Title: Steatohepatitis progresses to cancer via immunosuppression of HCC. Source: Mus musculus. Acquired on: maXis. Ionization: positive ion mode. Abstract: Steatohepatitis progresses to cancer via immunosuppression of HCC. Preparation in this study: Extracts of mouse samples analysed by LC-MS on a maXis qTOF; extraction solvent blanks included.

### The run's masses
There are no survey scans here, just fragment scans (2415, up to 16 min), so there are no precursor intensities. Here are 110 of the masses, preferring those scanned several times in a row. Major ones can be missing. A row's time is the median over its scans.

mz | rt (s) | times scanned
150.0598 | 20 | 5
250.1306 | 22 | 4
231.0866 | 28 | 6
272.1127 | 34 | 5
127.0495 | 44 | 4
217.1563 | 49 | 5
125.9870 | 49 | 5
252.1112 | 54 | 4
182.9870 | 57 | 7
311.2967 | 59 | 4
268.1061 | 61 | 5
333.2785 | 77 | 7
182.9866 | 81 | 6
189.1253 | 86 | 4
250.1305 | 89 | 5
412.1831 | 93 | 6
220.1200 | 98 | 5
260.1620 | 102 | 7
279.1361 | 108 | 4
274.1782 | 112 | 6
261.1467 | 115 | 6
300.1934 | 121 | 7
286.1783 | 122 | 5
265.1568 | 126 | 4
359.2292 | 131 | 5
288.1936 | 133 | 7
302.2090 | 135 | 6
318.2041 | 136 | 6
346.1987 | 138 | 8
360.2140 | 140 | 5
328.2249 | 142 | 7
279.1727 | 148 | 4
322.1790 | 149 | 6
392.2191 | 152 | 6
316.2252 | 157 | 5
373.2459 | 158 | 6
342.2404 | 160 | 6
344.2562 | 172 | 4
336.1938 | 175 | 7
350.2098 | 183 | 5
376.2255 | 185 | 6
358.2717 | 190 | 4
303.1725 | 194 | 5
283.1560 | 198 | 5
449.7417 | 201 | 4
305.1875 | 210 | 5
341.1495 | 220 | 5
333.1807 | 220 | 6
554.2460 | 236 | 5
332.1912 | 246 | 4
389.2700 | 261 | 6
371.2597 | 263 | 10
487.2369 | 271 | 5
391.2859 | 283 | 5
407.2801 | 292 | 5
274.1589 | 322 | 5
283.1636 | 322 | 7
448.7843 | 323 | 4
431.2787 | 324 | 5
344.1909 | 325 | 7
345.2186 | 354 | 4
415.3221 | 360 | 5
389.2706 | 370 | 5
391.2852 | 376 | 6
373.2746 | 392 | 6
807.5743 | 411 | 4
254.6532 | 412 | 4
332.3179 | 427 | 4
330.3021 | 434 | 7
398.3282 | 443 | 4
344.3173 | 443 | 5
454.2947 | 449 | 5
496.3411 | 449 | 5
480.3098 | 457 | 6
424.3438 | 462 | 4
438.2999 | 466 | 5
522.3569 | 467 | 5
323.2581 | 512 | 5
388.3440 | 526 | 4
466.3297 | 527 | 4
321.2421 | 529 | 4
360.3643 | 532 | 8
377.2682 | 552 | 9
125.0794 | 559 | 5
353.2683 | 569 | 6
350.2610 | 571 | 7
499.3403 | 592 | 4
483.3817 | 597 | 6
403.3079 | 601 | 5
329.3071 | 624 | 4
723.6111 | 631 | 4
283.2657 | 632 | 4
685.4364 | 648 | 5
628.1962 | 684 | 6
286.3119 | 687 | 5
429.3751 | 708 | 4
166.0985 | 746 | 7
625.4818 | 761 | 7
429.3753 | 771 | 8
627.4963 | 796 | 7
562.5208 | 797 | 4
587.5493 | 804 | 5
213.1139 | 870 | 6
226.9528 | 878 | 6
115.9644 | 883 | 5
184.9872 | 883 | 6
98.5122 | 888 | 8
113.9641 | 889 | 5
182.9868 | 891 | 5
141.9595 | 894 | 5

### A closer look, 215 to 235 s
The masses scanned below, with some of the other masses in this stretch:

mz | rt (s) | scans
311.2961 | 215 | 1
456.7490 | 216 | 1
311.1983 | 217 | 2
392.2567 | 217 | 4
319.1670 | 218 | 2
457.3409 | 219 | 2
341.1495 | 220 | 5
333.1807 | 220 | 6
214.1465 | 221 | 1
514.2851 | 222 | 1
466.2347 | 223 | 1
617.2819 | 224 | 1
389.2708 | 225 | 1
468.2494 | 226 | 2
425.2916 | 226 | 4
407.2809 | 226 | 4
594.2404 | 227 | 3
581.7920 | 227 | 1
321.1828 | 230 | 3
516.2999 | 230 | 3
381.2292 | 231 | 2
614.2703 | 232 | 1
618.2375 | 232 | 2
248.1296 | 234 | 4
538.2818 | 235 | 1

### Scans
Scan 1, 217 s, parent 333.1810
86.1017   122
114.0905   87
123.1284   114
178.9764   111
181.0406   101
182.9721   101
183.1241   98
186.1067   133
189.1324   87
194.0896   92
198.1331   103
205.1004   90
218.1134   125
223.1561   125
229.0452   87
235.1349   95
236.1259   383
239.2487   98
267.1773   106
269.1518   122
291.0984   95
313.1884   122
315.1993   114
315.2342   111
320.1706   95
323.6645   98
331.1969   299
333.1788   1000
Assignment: Best ion formula, uncertain: C16H26N2NaO4+. A better scan would help confirm this.

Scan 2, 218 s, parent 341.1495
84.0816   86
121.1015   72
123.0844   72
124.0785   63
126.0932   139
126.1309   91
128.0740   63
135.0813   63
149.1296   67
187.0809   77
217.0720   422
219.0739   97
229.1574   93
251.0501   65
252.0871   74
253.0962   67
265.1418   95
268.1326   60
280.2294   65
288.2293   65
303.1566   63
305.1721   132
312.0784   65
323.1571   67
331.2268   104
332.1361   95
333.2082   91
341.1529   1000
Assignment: Neutral losses: HCl to 305.1721. Fragments with one fitting formula: 121.1015 C9H13+, 84.0816 C5H10N+. Possible markers: 84.0816 (lysine or pipecolate immonium).

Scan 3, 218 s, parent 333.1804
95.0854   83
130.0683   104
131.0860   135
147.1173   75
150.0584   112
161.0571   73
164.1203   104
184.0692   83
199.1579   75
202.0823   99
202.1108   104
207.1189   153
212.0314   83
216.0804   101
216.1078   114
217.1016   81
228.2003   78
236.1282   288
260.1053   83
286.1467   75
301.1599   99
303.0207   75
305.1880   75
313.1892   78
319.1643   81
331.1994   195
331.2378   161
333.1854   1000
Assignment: Fragments with one fitting formula: 147.1173 C11H15+, 131.0860 C10H11+.

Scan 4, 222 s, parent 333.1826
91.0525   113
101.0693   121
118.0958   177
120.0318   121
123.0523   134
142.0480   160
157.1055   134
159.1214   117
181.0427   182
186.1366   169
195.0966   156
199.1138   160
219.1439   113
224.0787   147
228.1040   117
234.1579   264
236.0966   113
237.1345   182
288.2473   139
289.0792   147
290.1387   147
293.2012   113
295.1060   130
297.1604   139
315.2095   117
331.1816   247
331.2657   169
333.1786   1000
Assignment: Best ion formula, uncertain: C18H25N2O4+. A better scan would help confirm this.

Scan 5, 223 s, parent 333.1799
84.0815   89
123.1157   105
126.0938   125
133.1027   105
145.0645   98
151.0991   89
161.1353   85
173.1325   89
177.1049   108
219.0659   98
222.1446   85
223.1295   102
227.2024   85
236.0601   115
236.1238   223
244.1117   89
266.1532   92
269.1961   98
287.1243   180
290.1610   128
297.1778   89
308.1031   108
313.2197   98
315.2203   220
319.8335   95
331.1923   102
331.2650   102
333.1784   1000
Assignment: Best ion formula, uncertain: C16H26N2NaO4+. A better scan would help confirm this.

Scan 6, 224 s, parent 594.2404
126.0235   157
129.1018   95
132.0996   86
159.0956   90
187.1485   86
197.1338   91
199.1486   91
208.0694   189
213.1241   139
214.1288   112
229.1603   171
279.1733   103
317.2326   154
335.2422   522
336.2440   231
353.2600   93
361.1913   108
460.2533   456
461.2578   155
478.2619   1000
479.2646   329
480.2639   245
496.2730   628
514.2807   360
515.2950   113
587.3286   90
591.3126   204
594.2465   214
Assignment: Best ion formula, uncertain: C26H44NO10S2+. Confidence 0.81. Class: Steroids and steroid derivatives.
Peak assignments: 594.2465 C26H44NO10S2+ (precursor) | 514.2807 C26H44NO7S+ | 496.2730 C26H42NO6S+ | 279.1733 C20H23O+ | 199.1486 C15H19+ | 187.1485 C14H19+ | 126.0235 C2H8NO3S+
Possible structures for C26H43NO10S2 [M+H]+ (probability): 0.19 Taurocholenate sulfate, CC(C=CC(=O)NCCS(=O)(=O)O)C1CCC2C3C(O)CC4CC(OS(=O)(=O)O)CCC4(C)C3CC(O)C12C | 0.18 CC(CCC(=O)NCCS(=O)(=O)O)C1CCC2C3C(O)C=C4CC(OS(=O)(=O)O)CCC4(C)C3CC(O)C12C | 0.63 something else

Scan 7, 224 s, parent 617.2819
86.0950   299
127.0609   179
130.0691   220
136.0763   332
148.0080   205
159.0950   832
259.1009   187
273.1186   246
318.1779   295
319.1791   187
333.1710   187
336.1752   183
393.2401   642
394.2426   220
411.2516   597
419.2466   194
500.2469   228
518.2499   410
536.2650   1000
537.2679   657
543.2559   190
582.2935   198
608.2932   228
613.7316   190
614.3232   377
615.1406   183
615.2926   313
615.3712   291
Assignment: Fragments with one fitting formula: 86.0950 C5H12N+. Possible markers: 86.0950 (leucine or isoleucine immonium).

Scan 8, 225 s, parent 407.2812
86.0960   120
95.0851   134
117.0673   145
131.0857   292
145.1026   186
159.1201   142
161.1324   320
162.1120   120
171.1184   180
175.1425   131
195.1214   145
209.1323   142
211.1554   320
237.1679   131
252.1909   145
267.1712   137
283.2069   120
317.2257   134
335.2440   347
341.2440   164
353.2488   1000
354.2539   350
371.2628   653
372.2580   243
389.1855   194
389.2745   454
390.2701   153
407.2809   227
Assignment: Neutral losses: 2 H2O to 371.2628, 3 H2O to 353.2488. Fragments with one fitting formula: 131.0857 C10H11+, 86.0960 C5H12N+.

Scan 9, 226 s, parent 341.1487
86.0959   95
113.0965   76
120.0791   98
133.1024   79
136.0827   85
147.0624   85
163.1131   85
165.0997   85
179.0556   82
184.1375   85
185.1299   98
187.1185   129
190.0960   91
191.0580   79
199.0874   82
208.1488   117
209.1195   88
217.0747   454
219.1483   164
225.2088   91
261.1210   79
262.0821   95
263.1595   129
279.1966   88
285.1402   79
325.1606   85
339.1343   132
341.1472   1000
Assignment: Ion C17H22N2NaO4+, likely [M+Na]+ of C17H22N2O4; structure open. Another ion of the same compound would help confirm this. Confidence 0.72.
Peak assignments: 341.1472 C17H22N2NaO4+ (precursor) | 217.0747 C15H9N2+ | 199.0874 C12H11N2O+ | 191.0580 C11H8N2Na+ | 187.1185 C10H16N2Na+ | 165.0997 C7H14N2NaO+ | 163.1131 C11H15O+ | 133.1024 C10H13+ | 113.0965 C7H13O+ | 86.0959 C5H12N+

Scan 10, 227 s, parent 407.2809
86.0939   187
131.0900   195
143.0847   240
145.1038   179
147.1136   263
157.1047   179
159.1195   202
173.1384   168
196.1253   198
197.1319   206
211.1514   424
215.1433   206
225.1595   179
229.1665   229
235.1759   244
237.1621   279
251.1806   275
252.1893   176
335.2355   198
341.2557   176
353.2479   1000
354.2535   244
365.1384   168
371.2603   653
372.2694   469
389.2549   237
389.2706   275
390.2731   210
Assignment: Composition C24H39O5+; not identified further. Much of the strong signal is not assigned to this ion.

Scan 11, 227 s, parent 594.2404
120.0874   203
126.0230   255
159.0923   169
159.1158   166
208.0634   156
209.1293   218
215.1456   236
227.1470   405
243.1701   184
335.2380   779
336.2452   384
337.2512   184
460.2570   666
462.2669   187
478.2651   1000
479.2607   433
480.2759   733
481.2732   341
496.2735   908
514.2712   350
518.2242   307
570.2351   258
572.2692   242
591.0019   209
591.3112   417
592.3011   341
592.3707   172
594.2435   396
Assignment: Best ion formula, uncertain: C26H44NO10S2+. Confidence 0.58.
Peak assignments: 594.2435 C26H44NO10S2+ (precursor) | 518.2242 C24H40NO7S2+ | 496.2735 C26H42NO6S+ | 479.2607 C26H39O8+ | 227.1470 C13H23OS+ | 215.1456 C12H23OS+ | 208.0634 C7H14NO4S+ | 159.1158 C12H15+ | 126.0230 C2H8NO3S+
Possible structures for C26H43NO10S2 [M+H]+ (probability): 0.14 Taurocholenate sulfate, CC(C=CC(=O)NCCS(=O)(=O)O)C1CCC2C3C(O)CC4CC(OS(=O)(=O)O)CCC4(C)C3CC(O)C12C | 0.11 CC(CCC(=O)NCCS(=O)(=O)O)C1CCC2C3C(O)C=C4CC(OS(=O)(=O)O)CCC4(C)C3CC(O)C12C | 0.75 something else

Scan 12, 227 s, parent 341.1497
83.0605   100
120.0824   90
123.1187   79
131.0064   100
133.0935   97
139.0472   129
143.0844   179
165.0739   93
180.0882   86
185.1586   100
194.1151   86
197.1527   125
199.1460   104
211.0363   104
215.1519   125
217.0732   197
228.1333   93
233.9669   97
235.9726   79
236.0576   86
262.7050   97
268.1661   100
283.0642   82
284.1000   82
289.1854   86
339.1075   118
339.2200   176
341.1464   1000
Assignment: Best ion formula, uncertain: C17H22N2NaO4+. Another ion of the same compound would help confirm this.

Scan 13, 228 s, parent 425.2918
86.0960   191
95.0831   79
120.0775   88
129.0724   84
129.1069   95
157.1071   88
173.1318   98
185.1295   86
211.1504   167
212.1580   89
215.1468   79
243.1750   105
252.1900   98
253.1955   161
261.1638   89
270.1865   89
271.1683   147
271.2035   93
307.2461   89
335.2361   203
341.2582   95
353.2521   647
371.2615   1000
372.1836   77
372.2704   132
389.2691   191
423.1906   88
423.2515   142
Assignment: Neutral losses: 2 H2O to 389.2691, 3 H2O to 371.2615. Fragments with one fitting formula: 86.0960 C5H12N+. Possible markers: 86.0960 (leucine or isoleucine immonium).

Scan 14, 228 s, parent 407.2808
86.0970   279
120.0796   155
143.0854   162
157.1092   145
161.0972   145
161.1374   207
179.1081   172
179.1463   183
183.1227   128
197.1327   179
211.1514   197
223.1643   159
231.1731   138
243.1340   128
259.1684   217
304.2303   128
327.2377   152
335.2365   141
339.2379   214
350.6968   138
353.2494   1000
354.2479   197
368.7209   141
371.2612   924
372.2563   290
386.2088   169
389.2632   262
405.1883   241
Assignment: Neutral losses: 2 H2O to 371.2612, 3 H2O to 353.2494. Fragments with one fitting formula: 86.0970 C5H12N+. Possible markers: 86.0970 (leucine or isoleucine immonium).

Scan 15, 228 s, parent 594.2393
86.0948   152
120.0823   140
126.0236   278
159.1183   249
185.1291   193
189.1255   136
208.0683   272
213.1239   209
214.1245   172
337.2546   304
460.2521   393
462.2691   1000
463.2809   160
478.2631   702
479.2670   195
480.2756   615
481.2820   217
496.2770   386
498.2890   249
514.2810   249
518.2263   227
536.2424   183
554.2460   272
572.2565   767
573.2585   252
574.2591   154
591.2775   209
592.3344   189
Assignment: Best ion formula, uncertain: C26H44NO10S2+. Confidence 0.61. Class: Steroids and steroid derivatives.
Peak assignments: 518.2263 C24H40NO7S2+ | 514.2810 C26H44NO7S+ | 498.2890 C26H44NO6S+ | 496.2770 C26H42NO6S+ | 189.1255 C13H17O+ | 86.0948 C5H12N+
Possible structures for C26H43NO10S2 [M+H]+ (probability): 0.14 Taurocholenate sulfate, CC(C=CC(=O)NCCS(=O)(=O)O)C1CCC2C3C(O)CC4CC(OS(=O)(=O)O)CCC4(C)C3CC(O)C12C | 0.04 CC(CCC(=O)NCCS(=O)(=O)O)C1CCC2C3C(O)C=C4CC(OS(=O)(=O)O)CCC4(C)C3CC(O)C12C | 0.82 something else

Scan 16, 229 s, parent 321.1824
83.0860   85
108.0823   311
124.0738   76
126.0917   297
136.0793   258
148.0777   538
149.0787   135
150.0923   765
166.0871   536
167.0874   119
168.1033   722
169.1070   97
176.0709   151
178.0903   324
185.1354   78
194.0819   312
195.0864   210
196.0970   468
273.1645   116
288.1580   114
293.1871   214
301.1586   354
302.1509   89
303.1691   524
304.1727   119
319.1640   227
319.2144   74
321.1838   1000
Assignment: Ion C17H25N2O4+, likely [M+H]+ of C17H24N2O4; structure open. Confidence 0.94.
Peak assignments: 321.1838 C17H25N2O4+ (precursor) | 303.1691 C17H23N2O3+ | 293.1871 C16H25N2O3+ | 196.0970 C10H14NO3+ | 194.0819 C10H12NO3+ | 176.0709 C10H10NO2+ | 168.1033 C9H14NO2+ | 166.0871 C9H12NO2+ | 150.0923 C9H12NO+ | 126.0917 C7H12NO+ | 108.0823 C7H10N+ | 83.0860 C6H11+

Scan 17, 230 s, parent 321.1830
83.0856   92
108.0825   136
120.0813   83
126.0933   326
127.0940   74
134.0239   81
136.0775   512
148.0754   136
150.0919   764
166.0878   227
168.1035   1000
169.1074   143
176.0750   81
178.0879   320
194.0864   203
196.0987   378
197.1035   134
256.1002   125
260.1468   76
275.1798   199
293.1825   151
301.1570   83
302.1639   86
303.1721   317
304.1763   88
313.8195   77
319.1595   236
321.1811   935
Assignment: Best ion formula, uncertain: C17H25N2O4+. Confidence 0.56.
Peak assignments: 321.1811 C17H25N2O4+ (precursor) | 303.1721 C17H23N2O3+ | 293.1825 C16H25N2O3+ | 196.0987 C10H14NO3+ | 178.0879 C10H12NO2+ | 168.1035 C9H14NO2+ | 166.0878 C9H12NO2+ | 150.0919 C9H12NO+ | 148.0754 C9H10NO+ | 134.0239 C7H4NO2+ | 120.0813 C8H10N+ | 83.0856 C6H11+

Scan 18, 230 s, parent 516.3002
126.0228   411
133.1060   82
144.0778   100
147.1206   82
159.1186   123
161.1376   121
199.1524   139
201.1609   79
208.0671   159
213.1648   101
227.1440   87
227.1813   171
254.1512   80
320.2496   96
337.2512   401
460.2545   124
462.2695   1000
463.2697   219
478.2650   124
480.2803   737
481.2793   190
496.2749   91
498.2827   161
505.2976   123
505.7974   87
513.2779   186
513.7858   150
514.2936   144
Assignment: [M+H]+ of C26H45NO7S; best candidate, uncertain: taurohyocholic acid, CC(CCC(=O)NCCS(=O)(=O)O)C1CCC2C3C(O)C(O)C4CC(O)CCC4(C)C3CCC12C. Confidence 0.52. Class: Steroids and steroid derivatives.
Peak assignments: 498.2827 C26H44NO6S+ | 480.2803 C26H42NO5S+ | 463.2697 C23H43O7S+ | 462.2695 C26H40NO4S+ | 337.2512 C24H33O+ | 199.1524 C12H23S+ | 159.1186 C9H19S+ | 147.1206 C8H19S+ | 133.1060 C7H17S+ | 126.0228 C2H8NO3S+
Possible structures for C26H45NO7S [M+H]+ (probability): 0.52 taurohyocholic acid, CC(CCC(=O)NCCS(=O)(=O)O)C1CCC2C3C(O)C(O)C4CC(O)CCC4(C)C3CCC12C | 0.07 CC(CCC(=O)NCCS(=O)(=O)O)C1CCC2C3CC(O)C4CC(O)CCC4(C)C3CC(O)C12C | 0.05 CC(CCC(=O)NCCS(=O)(=O)O)C1CCC2C3(O)CCC4CC(O)CCC4(C)C3CC(O)C12C | 0.36 something else

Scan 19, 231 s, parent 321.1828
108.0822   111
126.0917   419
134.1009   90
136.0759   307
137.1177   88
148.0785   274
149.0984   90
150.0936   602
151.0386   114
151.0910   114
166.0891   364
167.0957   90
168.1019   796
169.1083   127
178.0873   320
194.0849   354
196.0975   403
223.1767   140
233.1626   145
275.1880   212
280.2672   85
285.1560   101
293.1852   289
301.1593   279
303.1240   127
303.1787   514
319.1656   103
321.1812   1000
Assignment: Best ion formula, uncertain: C17H25N2O4+. A better scan would help confirm this.

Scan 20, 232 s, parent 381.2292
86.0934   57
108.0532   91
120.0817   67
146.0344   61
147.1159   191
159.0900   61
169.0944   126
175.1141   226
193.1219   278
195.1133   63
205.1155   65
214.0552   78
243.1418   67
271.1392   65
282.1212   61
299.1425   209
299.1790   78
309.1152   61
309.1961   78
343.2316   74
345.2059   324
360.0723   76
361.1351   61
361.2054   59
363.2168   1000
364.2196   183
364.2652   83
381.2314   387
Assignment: Best ion formula, uncertain: C21H33O6+. A better scan would help confirm this. Confidence 0.67.
Peak assignments: 363.2168 C21H31O5+ | 345.2059 C21H29O4+ | 193.1219 C12H17O2+ | 147.1159 C11H15+

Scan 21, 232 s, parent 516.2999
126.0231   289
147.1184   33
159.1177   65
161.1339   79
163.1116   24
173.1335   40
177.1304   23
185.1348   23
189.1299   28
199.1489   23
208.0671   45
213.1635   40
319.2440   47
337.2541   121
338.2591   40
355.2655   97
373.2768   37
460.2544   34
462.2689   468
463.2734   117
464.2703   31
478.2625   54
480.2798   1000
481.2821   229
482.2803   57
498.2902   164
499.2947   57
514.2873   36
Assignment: Level 3: C26H45NO7S | [M+H]+ | taurohyocholic acid or isomer | CC(CCC(=O)NCCS(=O)(=O)O)C1CCC2C3C(O)C(O)C4CC(O)CCC4(C)C3CCC12C. Belongs to Lipids and lipid-like molecules / Steroids and steroid derivatives.
Peak assignments: 498.2902 C26H44NO6S+ | 480.2798 C26H42NO5S+ | 464.2703 C22H42NO7S+ | 462.2689 C26H40NO4S+ | 126.0231 C2H8NO3S+

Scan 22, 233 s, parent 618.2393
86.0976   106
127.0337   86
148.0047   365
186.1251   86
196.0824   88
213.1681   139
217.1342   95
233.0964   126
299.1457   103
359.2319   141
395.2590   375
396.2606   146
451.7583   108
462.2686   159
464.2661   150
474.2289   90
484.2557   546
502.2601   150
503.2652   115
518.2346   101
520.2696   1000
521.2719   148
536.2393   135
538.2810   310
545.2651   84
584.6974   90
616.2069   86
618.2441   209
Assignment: Best ion formula, uncertain: C26H45NNaO10S2+. Confidence 0.89. Class: Steroids and steroid derivatives.
Peak assignments: 618.2441 C26H45NNaO10S2+ (precursor) | 538.2810 C26H45NNaO7S+ | 520.2696 C26H43NNaO6S+ | 213.1681 C13H25S+ | 186.1251 C11H17NNa+ | 86.0976 C5H12N+
Possible structures for C26H45NO10S2 [M+Na]+ (probability): 0.07 CC(CCC(=O)NCCS(=O)(=O)O)C1CCC2C3C(OS(=O)(=O)O)CC4CC(O)CCC4(C)C3CC(O)C12C | 0.04 CC(CCC(=O)NCCS(=O)(=O)O)C1CCC2(OS(=O)(=O)O)C3C(O)CC4CC(O)CCC4(C)C3CCC12C (in silico) | 0.89 something else

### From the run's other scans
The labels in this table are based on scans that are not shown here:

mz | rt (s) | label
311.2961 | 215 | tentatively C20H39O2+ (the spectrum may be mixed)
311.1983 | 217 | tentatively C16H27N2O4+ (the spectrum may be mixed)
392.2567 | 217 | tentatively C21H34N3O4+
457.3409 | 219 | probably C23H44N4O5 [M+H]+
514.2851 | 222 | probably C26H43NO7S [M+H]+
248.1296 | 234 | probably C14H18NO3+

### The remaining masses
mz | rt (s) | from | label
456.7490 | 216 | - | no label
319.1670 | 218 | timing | probably [M+H]+ of the molecule that gives 341.1495 (C17H22N2O4)
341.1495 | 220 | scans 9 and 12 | probably C17H22N2O4 [M+Na]+
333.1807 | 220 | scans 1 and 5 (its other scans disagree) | tentatively C16H26N2NaO4+
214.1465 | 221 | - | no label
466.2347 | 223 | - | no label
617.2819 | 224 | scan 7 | no label
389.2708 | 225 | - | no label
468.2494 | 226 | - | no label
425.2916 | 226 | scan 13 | no label
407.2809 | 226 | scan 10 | probably C24H39O5+ (the spectrum may be mixed)
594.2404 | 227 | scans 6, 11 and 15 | tentatively C26H44NO10S2+
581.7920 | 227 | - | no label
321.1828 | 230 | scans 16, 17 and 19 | probably C17H24N2O4 [M+H]+
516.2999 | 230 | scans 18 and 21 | tentatively taurohyocholic acid, C26H45NO7S [M+H]+
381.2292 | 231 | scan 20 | tentatively C21H33O6+
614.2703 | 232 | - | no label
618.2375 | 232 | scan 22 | tentatively C26H45NNaO10S2+
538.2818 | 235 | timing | probably [M+Na]+ of the molecule that gives 516.2999 (tentatively taurohyocholic acid)

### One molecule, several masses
- At 220 s, 2 masses probably come from one molecule, C17H22N2O4: 341.1495 [M+Na]+ and 319.1670 [M+H]+.
- At 230 s, 2 masses probably come from one molecule, tentatively taurohyocholic acid (C26H45NO7S): 516.2999 [M+H]+ and 538.2818 [M+Na]+.